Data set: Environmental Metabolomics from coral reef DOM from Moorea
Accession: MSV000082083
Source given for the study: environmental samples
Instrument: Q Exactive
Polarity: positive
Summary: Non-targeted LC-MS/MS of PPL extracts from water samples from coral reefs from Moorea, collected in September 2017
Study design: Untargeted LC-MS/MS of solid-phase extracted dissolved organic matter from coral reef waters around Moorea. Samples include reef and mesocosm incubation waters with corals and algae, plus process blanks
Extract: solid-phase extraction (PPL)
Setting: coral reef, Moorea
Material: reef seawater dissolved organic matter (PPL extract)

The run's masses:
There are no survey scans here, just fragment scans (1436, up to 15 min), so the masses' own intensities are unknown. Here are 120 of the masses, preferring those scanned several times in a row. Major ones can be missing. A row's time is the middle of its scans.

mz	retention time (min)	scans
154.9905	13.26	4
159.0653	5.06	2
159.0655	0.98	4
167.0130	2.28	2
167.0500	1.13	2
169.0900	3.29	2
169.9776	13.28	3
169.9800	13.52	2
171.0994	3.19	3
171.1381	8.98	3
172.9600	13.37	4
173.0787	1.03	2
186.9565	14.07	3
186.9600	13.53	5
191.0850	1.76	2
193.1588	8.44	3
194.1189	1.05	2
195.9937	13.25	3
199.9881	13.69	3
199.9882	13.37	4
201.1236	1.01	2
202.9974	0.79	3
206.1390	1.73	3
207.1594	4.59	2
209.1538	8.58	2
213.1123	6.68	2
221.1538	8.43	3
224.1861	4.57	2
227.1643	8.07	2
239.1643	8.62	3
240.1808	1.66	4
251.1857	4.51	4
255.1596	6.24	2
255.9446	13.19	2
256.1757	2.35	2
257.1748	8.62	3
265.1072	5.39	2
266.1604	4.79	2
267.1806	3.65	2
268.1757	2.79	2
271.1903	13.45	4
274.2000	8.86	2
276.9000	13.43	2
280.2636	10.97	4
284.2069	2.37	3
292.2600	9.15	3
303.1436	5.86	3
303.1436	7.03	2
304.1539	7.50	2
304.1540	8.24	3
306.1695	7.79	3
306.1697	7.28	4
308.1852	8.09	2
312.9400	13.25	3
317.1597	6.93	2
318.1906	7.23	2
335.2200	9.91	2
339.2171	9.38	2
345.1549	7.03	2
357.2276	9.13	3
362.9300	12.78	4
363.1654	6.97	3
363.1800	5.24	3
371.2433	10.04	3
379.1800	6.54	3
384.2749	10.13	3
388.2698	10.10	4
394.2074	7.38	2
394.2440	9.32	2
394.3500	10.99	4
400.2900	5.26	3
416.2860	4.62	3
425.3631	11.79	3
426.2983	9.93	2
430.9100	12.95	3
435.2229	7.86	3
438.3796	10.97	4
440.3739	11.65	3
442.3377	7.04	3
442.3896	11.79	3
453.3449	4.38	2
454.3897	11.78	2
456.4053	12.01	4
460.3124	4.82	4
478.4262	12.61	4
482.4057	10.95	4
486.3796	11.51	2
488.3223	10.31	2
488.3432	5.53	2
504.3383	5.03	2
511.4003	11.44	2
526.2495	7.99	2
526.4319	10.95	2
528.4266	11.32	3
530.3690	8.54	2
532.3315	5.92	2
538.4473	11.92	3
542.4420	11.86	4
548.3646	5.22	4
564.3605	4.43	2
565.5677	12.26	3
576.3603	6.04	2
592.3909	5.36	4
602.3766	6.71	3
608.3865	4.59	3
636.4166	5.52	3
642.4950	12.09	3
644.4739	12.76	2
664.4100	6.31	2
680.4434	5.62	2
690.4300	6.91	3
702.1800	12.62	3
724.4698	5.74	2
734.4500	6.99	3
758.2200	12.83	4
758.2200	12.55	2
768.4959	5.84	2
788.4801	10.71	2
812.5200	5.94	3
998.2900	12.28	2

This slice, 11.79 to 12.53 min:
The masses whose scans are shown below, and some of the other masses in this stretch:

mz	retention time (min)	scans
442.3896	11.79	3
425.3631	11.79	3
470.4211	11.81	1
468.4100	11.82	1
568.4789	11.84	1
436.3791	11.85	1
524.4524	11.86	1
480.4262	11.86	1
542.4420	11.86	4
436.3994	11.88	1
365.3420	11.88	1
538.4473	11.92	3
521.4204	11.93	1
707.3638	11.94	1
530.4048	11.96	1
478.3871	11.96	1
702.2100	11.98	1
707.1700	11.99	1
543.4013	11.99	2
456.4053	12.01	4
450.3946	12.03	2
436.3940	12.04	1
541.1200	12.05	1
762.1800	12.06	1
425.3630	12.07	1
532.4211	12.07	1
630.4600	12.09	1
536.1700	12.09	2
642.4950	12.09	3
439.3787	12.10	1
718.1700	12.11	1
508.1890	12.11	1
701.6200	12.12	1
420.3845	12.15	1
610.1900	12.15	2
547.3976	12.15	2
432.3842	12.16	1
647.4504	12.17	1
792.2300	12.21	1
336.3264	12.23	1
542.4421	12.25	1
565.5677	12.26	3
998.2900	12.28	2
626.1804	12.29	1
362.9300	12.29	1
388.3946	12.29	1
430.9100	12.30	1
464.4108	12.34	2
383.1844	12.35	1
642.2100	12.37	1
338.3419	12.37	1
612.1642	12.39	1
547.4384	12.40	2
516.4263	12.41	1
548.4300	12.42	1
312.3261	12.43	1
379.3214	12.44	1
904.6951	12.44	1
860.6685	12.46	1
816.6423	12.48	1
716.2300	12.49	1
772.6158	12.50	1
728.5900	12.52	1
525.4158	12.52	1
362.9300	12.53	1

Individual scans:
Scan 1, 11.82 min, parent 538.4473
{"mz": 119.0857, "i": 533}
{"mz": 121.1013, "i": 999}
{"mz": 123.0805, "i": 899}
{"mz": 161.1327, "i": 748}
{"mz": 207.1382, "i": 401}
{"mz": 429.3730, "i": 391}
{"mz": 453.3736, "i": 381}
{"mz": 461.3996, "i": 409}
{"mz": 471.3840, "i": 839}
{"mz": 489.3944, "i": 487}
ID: Likely formula C32H56O5 ([M+NH4]+, ion C32H60NO5+). Estimated probability 0.98.
Peaks: m/z 119.0857 C9H11+; m/z 121.1013 C9H13+; m/z 123.0805 C8H11O+; m/z 161.1327 C12H17+; m/z 207.1382 C13H19O2+; m/z 429.3730 C29H49O2+; m/z 453.3736 C31H49O2+; m/z 461.3996 C30H53O3+; m/z 471.3840 C31H51O3+; m/z 489.3944 C31H53O4+

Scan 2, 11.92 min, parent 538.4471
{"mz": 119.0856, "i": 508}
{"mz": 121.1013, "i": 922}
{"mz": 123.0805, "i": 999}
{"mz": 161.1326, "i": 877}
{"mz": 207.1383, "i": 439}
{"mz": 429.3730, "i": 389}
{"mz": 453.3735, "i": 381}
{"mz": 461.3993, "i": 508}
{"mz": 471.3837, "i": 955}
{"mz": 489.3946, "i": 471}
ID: Likely formula C32H56O5 ([M+NH4]+, ion C32H60NO5+). Estimated probability 0.98.
Peaks: m/z 119.0856 C9H11+; m/z 121.1013 C9H13+; m/z 123.0805 C8H11O+; m/z 161.1326 C12H17+; m/z 207.1383 C13H19O2+; m/z 429.3730 C29H49O2+; m/z 453.3735 C31H49O2+; m/z 461.3993 C30H53O3+; m/z 471.3837 C31H51O3+; m/z 489.3946 C31H53O4+

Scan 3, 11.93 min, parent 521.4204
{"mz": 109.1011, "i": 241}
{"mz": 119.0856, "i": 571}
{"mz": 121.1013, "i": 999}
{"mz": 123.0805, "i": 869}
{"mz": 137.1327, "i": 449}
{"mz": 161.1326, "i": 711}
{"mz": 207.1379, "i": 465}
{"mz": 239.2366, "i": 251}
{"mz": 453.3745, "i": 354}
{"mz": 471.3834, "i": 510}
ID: Comes out with scan 1, and the two masses fit one molecule, C32H56O5, as [M+NH4]+ there and [M+H]+ here. That would make the ion C32H57O5+.
Peaks: m/z 109.1011 C8H13+; m/z 119.0856 C9H11+; m/z 121.1013 C9H13+; m/z 123.0805 C8H11O+; m/z 137.1327 C10H17+; m/z 161.1326 C12H17+; m/z 207.1379 C13H19O2+; m/z 239.2366 C16H31O+; m/z 453.3745 C31H49O2+; m/z 471.3834 C31H51O3+

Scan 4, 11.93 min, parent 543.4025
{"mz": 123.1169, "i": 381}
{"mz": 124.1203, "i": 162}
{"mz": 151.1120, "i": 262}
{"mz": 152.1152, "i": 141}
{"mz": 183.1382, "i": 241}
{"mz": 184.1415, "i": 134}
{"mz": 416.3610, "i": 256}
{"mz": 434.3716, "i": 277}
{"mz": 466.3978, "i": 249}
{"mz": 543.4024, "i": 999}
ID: Elutes with scan 1, and together they fit one molecule, C32H56O5, as [M+NH4]+ there and [M+Na]+ here. So this ion is probably C32H56NaO5+.

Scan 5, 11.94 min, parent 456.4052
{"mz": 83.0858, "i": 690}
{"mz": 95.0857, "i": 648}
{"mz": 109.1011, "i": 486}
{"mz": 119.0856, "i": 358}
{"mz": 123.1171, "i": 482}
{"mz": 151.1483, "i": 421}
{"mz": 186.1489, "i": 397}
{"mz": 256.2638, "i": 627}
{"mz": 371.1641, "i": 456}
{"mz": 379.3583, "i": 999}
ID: Ion formula C27H54NO4+; adduct and structure open. Estimated probability 0.98.
Peaks: m/z 83.0858 C6H11+; m/z 95.0857 C7H11+; m/z 109.1011 C8H13+; m/z 119.0856 C9H11+; m/z 123.1171 C9H15+; m/z 151.1483 C11H19+; m/z 186.1489 C10H20NO2+; m/z 256.2638 C16H34NO+; m/z 379.3583 C25H47O2+

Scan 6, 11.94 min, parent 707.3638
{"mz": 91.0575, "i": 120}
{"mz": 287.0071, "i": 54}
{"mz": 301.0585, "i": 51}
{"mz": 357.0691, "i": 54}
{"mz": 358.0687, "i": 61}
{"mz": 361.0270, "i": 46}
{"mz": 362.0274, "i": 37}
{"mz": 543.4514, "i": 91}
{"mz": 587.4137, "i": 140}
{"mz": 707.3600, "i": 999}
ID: No annotation.

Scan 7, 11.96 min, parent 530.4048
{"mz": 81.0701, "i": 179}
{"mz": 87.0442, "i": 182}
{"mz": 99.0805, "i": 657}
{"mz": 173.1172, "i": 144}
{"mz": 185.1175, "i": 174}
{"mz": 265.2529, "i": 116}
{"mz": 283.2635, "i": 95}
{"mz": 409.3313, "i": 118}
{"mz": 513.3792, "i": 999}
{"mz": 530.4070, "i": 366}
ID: Likely formula C29H52O7 ([M+NH4]+, ion C29H56NO7+). Estimated probability 0.91.
Peaks: m/z 81.0701 C6H9+; m/z 87.0442 C4H7O2+; m/z 99.0805 C6H11O+; m/z 173.1172 C9H17O3+; m/z 185.1175 C10H17O3+; m/z 265.2529 C18H33O+; m/z 283.2635 C18H35O2+; m/z 409.3313 C25H45O4+; m/z 513.3792 C29H53O7+; m/z 530.4070 C29H56NO7+ (precursor)

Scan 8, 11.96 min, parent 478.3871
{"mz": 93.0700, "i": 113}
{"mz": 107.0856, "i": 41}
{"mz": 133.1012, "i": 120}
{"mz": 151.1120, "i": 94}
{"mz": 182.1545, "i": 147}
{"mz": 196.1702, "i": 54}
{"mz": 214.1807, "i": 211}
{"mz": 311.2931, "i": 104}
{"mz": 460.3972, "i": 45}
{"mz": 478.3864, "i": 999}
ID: Ion formula C27H53NNaO4+; adduct and structure open. Another ion of the same compound would help confirm this. Estimated probability 0.95.
Peaks: m/z 93.0700 C7H9+; m/z 107.0856 C8H11+; m/z 133.1012 C10H13+; m/z 151.1120 C10H15O+; m/z 182.1545 C11H20NO+; m/z 196.1702 C12H22NO+; m/z 214.1807 C12H24NO2+; m/z 478.3864 C27H53NNaO4+ (precursor)

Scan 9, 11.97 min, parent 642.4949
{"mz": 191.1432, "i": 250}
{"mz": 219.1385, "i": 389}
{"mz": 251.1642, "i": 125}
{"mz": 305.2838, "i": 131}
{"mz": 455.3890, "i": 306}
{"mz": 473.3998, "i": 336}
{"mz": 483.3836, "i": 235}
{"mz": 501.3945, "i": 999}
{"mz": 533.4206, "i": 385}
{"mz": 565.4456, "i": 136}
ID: Likely formula C36H64O8 ([M+NH4]+, ion C36H68NO8+). Some main peaks are unassigned, so the spectrum may be mixed.

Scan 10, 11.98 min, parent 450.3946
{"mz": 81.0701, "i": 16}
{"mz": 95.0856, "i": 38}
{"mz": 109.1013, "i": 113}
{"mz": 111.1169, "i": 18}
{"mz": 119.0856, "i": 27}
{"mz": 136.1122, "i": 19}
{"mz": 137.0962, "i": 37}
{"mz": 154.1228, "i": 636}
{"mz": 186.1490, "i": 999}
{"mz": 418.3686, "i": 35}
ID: Likely formula C28H51NO3 ([M+H]+, ion C28H52NO3+). Estimated probability 0.99. Class: Fatty Acyls.
Peaks: m/z 109.1013 C8H13+; m/z 154.1228 C9H16NO+; m/z 186.1490 C10H20NO2+
Chance of each structure for C28H51NO3 [M+H]+: CCCCCCCCC=CCCCCCCCC(=O)NCC1(CC(=O)OC)CCCCC1 (in silico) (0.15); other (0.85)

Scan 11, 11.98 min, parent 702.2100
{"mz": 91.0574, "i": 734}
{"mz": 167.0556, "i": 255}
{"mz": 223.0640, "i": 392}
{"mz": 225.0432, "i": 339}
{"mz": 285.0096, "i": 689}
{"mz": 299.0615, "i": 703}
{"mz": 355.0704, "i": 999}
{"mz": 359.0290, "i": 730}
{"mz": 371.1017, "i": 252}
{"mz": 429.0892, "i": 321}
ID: Reads as siloxane background ion. Estimated probability 0.95.

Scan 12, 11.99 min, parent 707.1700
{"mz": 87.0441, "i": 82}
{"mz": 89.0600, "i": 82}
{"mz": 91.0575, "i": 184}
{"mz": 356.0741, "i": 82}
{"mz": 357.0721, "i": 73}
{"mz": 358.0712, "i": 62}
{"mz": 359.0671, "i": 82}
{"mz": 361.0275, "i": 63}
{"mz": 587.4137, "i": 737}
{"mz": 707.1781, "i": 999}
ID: Fragments with one fitting formula: 89.0600 C4H9O2+, 87.0441 C4H7O2+.

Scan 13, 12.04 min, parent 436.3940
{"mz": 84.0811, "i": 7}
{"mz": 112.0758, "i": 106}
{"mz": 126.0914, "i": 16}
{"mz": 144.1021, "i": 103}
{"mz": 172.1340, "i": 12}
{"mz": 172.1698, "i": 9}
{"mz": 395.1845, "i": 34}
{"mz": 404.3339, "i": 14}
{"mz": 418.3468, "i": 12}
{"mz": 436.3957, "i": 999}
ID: Fragments with one fitting formula: 172.1698 C10H22NO+, 172.1340 C9H18NO2+, 144.1021 C7H14NO2+, 126.0914 C7H12NO+, 112.0758 C6H10NO+, 84.0811 C5H10N+.

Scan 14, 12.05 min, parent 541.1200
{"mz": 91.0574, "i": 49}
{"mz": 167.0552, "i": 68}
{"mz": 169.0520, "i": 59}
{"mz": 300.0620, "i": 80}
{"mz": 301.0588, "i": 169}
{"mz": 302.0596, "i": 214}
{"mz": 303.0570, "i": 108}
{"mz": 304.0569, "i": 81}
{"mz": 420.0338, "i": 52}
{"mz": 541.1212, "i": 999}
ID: No confident match or formula.

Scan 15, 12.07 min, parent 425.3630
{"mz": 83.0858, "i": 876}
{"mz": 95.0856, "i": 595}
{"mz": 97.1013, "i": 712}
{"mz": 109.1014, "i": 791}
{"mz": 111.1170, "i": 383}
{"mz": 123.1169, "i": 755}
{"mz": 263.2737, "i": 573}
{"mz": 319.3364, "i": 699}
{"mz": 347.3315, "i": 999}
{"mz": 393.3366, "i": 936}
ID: Ion formula C26H49O4+; adduct and structure open. Estimated probability 0.99.
Peaks: m/z 83.0858 C6H11+; m/z 95.0856 C7H11+; m/z 97.1013 C7H13+; m/z 109.1014 C8H13+; m/z 111.1170 C8H15+; m/z 123.1169 C9H15+; m/z 263.2737 C19H35+; m/z 319.3364 C23H43+; m/z 347.3315 C24H43O+; m/z 393.3366 C25H45O3+

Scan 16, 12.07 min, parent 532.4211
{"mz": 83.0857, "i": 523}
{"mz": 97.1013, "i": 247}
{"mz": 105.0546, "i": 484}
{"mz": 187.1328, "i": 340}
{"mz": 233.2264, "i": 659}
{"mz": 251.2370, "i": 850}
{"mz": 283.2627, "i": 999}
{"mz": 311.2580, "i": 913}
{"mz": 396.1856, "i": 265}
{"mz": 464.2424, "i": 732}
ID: Likely formula C29H54O7 ([M+NH4]+, ion C29H58NO7+). Estimated probability 0.98.
Peaks: m/z 83.0857 C6H11+; m/z 97.1013 C7H13+; m/z 105.0546 C4H9O3+; m/z 187.1328 C10H19O3+; m/z 233.2264 C17H29+; m/z 251.2370 C17H31O+; m/z 283.2627 C18H35O2+; m/z 311.2580 C19H35O3+

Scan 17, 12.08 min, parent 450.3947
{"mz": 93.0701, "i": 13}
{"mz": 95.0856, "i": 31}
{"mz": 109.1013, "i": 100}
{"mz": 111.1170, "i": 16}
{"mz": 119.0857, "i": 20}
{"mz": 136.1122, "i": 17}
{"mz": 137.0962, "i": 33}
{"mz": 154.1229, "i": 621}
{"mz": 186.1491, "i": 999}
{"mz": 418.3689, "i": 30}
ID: Ion formula C28H52NO3+; adduct and structure open. Estimated probability 1.00. Class: Fatty Acyls.
Peaks: m/z 109.1013 C8H13+; m/z 154.1229 C9H16NO+; m/z 186.1491 C10H20NO2+

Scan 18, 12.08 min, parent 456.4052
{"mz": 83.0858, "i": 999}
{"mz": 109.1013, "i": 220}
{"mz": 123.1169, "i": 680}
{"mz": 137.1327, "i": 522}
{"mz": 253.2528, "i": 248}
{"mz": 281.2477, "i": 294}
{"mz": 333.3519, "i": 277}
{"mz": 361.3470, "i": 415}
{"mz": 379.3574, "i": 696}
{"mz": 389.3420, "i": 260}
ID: Ion formula C27H54NO4+; adduct and structure open. Estimated probability 0.99.
Peaks: m/z 83.0858 C6H11+; m/z 109.1013 C8H13+; m/z 123.1169 C9H15+; m/z 137.1327 C10H17+; m/z 253.2528 C17H33O+; m/z 281.2477 C18H33O2+; m/z 333.3519 C24H45+; m/z 361.3470 C25H45O+; m/z 379.3574 C25H47O2+; m/z 389.3420 C26H45O2+

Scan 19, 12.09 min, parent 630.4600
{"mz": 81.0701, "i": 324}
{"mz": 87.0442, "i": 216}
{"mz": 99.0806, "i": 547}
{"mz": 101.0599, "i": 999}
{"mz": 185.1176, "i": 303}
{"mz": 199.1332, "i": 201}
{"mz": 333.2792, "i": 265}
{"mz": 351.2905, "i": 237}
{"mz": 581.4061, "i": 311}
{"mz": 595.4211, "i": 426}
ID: Likely formula C34H60O9 ([M+NH4]+, ion C34H64NO9+). Estimated probability 0.97.
Peaks: m/z 81.0701 C6H9+; m/z 87.0442 C4H7O2+; m/z 99.0806 C6H11O+; m/z 101.0599 C5H9O2+; m/z 185.1176 C10H17O3+; m/z 199.1332 C11H19O3+; m/z 333.2792 C22H37O2+; m/z 351.2905 C22H39O3+; m/z 581.4061 C33H57O8+; m/z 595.4211 C34H59O8+

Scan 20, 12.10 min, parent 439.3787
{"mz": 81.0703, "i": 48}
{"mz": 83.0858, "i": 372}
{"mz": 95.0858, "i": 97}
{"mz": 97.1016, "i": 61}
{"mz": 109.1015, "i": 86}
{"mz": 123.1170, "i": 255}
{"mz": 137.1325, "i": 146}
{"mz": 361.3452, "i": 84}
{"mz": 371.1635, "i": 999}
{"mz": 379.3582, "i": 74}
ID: Tentative composition C27H51O4+.

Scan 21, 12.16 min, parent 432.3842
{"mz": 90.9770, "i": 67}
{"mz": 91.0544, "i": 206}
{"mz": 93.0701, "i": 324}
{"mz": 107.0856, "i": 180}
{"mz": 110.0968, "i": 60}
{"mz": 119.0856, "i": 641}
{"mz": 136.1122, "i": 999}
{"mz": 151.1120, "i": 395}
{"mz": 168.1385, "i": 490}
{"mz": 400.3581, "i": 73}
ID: Likely formula C28H49NO2 ([M+H]+, ion C28H50NO2+). Estimated probability 0.73.
Peaks: m/z 91.0544 C7H7+; m/z 93.0701 C7H9+; m/z 107.0856 C8H11+; m/z 110.0968 C7H12N+; m/z 119.0856 C9H11+; m/z 136.1122 C9H14N+; m/z 151.1120 C10H15O+; m/z 168.1385 C10H18NO+; m/z 400.3581 C27H46NO+

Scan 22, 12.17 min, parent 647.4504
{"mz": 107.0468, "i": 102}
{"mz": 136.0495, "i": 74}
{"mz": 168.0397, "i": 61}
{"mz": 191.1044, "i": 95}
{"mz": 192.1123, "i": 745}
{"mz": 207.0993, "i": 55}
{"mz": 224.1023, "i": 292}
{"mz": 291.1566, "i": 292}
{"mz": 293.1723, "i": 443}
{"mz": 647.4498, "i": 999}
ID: This mass peaks at the same time as that of scan 9, and the two masses fit one molecule, C36H64O8, as [M+NH4]+ there and [M+Na]+ here. That would make the ion C36H64NaO8+.
Peaks: m/z 107.0468 C5H8NaO+; m/z 191.1044 C10H16NaO2+; m/z 207.0993 C10H16NaO3+; m/z 291.1566 C15H24NaO4+; m/z 293.1723 C15H26NaO4+; m/z 647.4498 C36H64NaO8+ (precursor)

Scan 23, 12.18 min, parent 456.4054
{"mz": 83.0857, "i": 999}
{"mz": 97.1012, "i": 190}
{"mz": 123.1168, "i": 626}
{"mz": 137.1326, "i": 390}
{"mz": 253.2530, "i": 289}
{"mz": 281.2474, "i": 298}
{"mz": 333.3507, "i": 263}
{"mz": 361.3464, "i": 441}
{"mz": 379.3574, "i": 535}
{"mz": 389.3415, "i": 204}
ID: Ion formula C27H54NO4+; adduct and structure open. Estimated probability 0.99.
Peaks: m/z 83.0857 C6H11+; m/z 97.1012 C7H13+; m/z 123.1168 C9H15+; m/z 137.1326 C10H17+; m/z 253.2530 C17H33O+; m/z 281.2474 C18H33O2+; m/z 333.3507 C24H45+; m/z 361.3464 C25H45O+; m/z 379.3574 C25H47O2+; m/z 389.3415 C26H45O2+

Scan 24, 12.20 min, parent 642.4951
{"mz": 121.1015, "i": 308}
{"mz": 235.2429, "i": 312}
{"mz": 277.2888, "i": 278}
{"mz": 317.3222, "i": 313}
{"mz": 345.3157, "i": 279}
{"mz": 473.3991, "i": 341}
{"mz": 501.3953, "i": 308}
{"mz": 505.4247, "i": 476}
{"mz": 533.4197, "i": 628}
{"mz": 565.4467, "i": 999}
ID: Likely formula C36H64O8 ([M+NH4]+, ion C36H68NO8+). Estimated probability 0.98.
Peaks: m/z 121.1015 C9H13+; m/z 235.2429 C17H31+; m/z 277.2888 C20H37+; m/z 345.3157 C24H41O+; m/z 505.4247 C32H57O4+; m/z 533.4197 C33H57O5+; m/z 565.4467 C34H61O6+

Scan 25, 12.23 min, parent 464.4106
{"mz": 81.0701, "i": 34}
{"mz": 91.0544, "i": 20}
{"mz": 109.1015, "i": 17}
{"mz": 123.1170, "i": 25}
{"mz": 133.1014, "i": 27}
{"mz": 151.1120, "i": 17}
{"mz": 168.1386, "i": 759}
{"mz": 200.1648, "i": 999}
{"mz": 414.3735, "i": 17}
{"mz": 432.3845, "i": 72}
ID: Ion formula C29H54NO3+; adduct and structure open. Estimated probability 0.98.
Peaks: m/z 168.1386 C10H18NO+; m/z 200.1648 C11H22NO2+; m/z 432.3845 C28H50NO2+

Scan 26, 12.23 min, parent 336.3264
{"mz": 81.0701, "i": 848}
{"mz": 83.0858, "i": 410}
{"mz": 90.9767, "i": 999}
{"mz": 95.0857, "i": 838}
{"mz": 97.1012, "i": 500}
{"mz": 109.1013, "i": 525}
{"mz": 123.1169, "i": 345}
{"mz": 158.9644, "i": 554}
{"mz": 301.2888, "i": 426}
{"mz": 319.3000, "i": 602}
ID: Ion formula C22H42NO+; adduct and structure open. Estimated probability 0.97.
Peaks: m/z 81.0701 C6H9+; m/z 83.0858 C6H11+; m/z 95.0857 C7H11+; m/z 97.1012 C7H13+; m/z 109.1013 C8H13+; m/z 123.1169 C9H15+; m/z 301.2888 C22H37+; m/z 319.3000 C22H39O+

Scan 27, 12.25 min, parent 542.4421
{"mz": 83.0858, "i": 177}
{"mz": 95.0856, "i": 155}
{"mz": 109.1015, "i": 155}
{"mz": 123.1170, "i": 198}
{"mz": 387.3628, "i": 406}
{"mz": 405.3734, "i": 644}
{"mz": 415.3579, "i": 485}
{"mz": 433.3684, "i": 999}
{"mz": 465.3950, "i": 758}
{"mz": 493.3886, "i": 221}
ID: Likely formula C31H56O6 ([M+NH4]+, ion C31H60NO6+). Estimated probability 0.95.
Peaks: m/z 83.0858 C6H11+; m/z 95.0856 C7H11+; m/z 109.1015 C8H13+; m/z 123.1170 C9H15+; m/z 405.3734 C27H49O2+; m/z 415.3579 C28H47O2+; m/z 433.3684 C28H49O3+; m/z 465.3950 C29H53O4+; m/z 493.3886 C30H53O5+

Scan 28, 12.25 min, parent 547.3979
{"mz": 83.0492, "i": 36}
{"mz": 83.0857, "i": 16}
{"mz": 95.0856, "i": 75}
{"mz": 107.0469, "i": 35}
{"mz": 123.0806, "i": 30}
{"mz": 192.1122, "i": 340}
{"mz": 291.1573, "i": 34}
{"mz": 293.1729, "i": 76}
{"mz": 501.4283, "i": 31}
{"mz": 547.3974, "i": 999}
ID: Likely formula C31H56O6 ([M+Na]+, ion C31H56NaO6+). Another ion of the same compound would help confirm this. Estimated probability 0.91.
Peaks: m/z 83.0492 C5H7O+; m/z 83.0857 C6H11+; m/z 95.0856 C7H11+; m/z 107.0469 C5H8NaO+; m/z 123.0806 C8H11O+; m/z 291.1573 C15H24NaO4+; m/z 293.1729 C15H26NaO4+; m/z 547.3974 C31H56NaO6+ (precursor)

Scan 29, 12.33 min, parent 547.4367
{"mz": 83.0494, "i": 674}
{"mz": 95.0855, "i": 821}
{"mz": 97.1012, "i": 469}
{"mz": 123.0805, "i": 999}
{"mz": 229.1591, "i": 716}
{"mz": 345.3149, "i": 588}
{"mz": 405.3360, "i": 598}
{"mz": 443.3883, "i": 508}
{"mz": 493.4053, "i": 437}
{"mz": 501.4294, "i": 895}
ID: Formula only (level 4): C34H58O5, [M+H]+.
Peaks: m/z 83.0494 C5H7O+; m/z 95.0855 C7H11+; m/z 97.1012 C7H13+; m/z 123.0805 C8H11O+; m/z 229.1591 C16H21O+; m/z 345.3149 C24H41O+; m/z 405.3360 C26H45O3+; m/z 443.3883 C30H51O2+; m/z 493.4053 C34H53O2+; m/z 501.4294 C33H57O3+

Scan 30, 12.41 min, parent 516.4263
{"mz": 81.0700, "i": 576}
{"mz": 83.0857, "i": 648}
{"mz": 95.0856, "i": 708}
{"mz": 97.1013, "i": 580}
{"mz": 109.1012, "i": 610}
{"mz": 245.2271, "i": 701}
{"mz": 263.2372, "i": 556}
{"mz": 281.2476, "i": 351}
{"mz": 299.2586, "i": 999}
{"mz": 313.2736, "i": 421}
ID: Likely formula C29H54O6 ([M+NH4]+, ion C29H58NO6+). Estimated probability 0.96.
Peaks: m/z 81.0700 C6H9+; m/z 83.0857 C6H11+; m/z 95.0856 C7H11+; m/z 97.1013 C7H13+; m/z 109.1012 C8H13+; m/z 245.2271 C18H29+; m/z 263.2372 C18H31O+; m/z 281.2476 C18H33O2+; m/z 299.2586 C18H35O3+; m/z 313.2736 C19H37O3+

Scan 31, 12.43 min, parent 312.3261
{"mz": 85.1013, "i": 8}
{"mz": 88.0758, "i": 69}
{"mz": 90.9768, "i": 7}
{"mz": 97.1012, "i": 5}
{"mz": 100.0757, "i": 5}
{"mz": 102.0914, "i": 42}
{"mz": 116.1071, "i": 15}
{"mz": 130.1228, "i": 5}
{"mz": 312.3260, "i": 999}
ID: Likely formula C20H41NO ([M+H]+, ion C20H42NO+). Estimated probability 0.98.
Peaks: m/z 85.1013 C6H13+; m/z 88.0758 C4H10NO+; m/z 97.1012 C7H13+; m/z 100.0757 C5H10NO+; m/z 102.0914 C5H12NO+; m/z 116.1071 C6H14NO+; m/z 130.1228 C7H16NO+; m/z 312.3260 C20H42NO+ (precursor)
Chance of each structure for C20H41NO [M+H]+: Icosanamide, CCCCCCCCCCCCCCCCCCCC(N)=O (0.22); N-octadecylacetamide, CCCCCCCCCCCCCCCCCCNC(C)=O (0.04); other (0.74)

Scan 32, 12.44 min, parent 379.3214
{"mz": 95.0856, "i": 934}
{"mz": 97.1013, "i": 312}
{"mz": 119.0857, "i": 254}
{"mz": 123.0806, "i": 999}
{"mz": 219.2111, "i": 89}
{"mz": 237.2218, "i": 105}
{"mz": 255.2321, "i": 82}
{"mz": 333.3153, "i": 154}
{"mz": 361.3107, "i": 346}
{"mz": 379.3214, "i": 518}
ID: Ion formula C24H43O3+; adduct and structure open. Estimated probability 0.99.
Peaks: m/z 95.0856 C7H11+; m/z 97.1013 C7H13+; m/z 119.0857 C9H11+; m/z 123.0806 C8H11O+; m/z 219.2111 C16H27+; m/z 237.2218 C16H29O+; m/z 255.2321 C16H31O2+; m/z 333.3153 C23H41O+; m/z 361.3107 C24H41O2+; m/z 379.3214 C24H43O3+ (precursor)

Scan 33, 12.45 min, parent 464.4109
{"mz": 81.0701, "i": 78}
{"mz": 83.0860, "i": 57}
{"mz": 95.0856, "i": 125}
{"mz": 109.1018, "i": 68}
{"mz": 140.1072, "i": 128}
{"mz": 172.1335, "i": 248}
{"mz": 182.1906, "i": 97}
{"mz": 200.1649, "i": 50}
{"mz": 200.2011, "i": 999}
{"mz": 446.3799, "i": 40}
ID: Tentative composition C29H54NO3+. Estimated probability 0.89.
Peaks: m/z 81.0701 C6H9+; m/z 83.0860 C6H11+; m/z 95.0856 C7H11+; m/z 109.1018 C8H13+; m/z 140.1072 C8H14NO+; m/z 172.1335 C9H18NO2+; m/z 182.1906 C12H24N+; m/z 200.1649 C11H22NO2+; m/z 200.2011 C12H26NO+

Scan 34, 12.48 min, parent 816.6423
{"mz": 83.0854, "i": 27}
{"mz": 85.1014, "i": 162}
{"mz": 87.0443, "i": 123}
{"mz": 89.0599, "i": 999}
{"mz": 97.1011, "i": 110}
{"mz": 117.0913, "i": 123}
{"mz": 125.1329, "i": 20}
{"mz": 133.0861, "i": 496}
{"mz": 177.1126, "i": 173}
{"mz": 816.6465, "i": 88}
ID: Likely formula C42H86O13 ([M+NH4]+, ion C42H90NO13+). Estimated probability 0.96. Class: Organooxygen compounds.
Peaks: m/z 85.1014 C6H13+; m/z 87.0443 C4H7O2+; m/z 89.0599 C4H9O2+; m/z 97.1011 C7H13+; m/z 117.0913 C6H13O2+; m/z 133.0861 C6H13O3+; m/z 177.1126 C8H17O4+; m/z 816.6465 C42H90NO13+ (precursor)

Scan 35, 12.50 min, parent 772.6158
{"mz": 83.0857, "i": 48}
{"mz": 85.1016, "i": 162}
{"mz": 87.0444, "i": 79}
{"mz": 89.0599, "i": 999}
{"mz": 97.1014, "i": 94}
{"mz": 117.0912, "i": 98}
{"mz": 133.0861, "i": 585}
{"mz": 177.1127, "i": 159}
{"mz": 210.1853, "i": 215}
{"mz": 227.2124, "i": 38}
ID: Ion formula C40H86NO12+; adduct and structure open. Estimated probability 0.99. Class: Organooxygen compounds.
Peaks: m/z 83.0857 C6H11+; m/z 85.1016 C6H13+; m/z 87.0444 C4H7O2+; m/z 89.0599 C4H9O2+; m/z 97.1014 C7H13+; m/z 117.0912 C6H13O2+; m/z 133.0861 C6H13O3+; m/z 177.1127 C8H17O4+; m/z 210.1853 C13H24NO+

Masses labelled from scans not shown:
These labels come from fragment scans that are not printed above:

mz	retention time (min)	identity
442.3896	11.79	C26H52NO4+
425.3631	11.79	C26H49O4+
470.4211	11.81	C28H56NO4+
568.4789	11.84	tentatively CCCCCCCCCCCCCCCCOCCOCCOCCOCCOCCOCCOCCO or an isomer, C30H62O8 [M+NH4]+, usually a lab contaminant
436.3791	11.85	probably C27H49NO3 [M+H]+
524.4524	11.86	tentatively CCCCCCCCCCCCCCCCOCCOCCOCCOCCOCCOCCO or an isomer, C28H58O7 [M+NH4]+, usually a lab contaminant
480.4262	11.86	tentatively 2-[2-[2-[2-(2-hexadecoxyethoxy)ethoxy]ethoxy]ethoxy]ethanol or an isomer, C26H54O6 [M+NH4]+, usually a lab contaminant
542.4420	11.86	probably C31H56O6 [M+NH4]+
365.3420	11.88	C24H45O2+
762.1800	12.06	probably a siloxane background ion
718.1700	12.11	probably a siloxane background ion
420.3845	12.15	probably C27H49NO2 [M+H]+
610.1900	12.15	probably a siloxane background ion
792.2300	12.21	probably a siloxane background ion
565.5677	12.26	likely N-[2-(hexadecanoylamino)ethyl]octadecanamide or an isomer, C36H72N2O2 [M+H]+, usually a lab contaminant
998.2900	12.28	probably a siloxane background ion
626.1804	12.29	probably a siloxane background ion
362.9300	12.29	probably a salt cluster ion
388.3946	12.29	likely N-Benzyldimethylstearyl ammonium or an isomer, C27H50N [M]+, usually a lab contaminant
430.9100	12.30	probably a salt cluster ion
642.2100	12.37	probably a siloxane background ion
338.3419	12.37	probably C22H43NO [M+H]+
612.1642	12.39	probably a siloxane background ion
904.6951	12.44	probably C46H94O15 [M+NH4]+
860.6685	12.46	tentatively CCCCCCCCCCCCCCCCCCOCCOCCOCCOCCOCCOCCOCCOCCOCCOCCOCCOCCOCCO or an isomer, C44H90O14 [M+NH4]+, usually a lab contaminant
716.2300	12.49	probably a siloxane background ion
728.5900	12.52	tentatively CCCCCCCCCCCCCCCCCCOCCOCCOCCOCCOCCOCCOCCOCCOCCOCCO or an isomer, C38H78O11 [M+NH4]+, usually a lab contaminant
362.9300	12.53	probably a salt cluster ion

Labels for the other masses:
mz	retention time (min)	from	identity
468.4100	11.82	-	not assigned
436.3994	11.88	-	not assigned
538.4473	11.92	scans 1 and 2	probably C32H56O5 [M+NH4]+
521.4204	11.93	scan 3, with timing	probably [M+H]+ of the molecule that gives 538.4473 (C32H56O5)
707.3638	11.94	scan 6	not assigned
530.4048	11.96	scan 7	probably C29H52O7 [M+NH4]+
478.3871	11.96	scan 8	probably C27H53NNaO4+
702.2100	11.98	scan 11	probably a siloxane background ion
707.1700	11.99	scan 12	not assigned
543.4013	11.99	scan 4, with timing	probably [M+Na]+ of the molecule that gives 538.4473 (C32H56O5)
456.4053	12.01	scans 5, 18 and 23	C27H54NO4+
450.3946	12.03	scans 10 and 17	probably C28H51NO3 [M+H]+
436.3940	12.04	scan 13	not assigned
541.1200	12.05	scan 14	not assigned
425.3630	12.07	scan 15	C26H49O4+
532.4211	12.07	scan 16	probably C29H54O7 [M+NH4]+
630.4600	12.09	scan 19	probably C34H60O9 [M+NH4]+
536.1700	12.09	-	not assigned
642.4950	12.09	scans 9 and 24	probably C36H64O8 [M+NH4]+ (the spectrum may be mixed)
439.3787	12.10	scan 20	tentatively C27H51O4+
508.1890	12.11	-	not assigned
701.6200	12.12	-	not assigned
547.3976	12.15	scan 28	probably C31H56O6 [M+Na]+
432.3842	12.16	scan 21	probably C28H49NO2 [M+H]+
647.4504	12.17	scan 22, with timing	probably [M+Na]+ of the molecule that gives 642.4950 (C36H64O8)
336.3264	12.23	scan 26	C22H42NO+
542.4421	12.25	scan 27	probably C31H56O6 [M+NH4]+
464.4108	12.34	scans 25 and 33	C29H54NO3+
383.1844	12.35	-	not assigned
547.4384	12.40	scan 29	probably C34H58O5 [M+H]+
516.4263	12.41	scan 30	probably C29H54O6 [M+NH4]+
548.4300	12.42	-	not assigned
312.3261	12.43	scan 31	probably C20H41NO [M+H]+
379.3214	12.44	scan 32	C24H43O3+
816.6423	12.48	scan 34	probably C42H86O13 [M+NH4]+
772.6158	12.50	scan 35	C40H86NO12+
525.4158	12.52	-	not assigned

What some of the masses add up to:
- At 11.92 min, 3 masses probably come from one molecule, C32H56O5: 538.4473 [M+NH4]+, 521.4204 [M+H]+ and 543.4013 [M+Na]+.
- At 12.09 min, 2 masses probably come from one molecule, C36H64O8: 642.4950 [M+NH4]+ and 647.4504 [M+Na]+.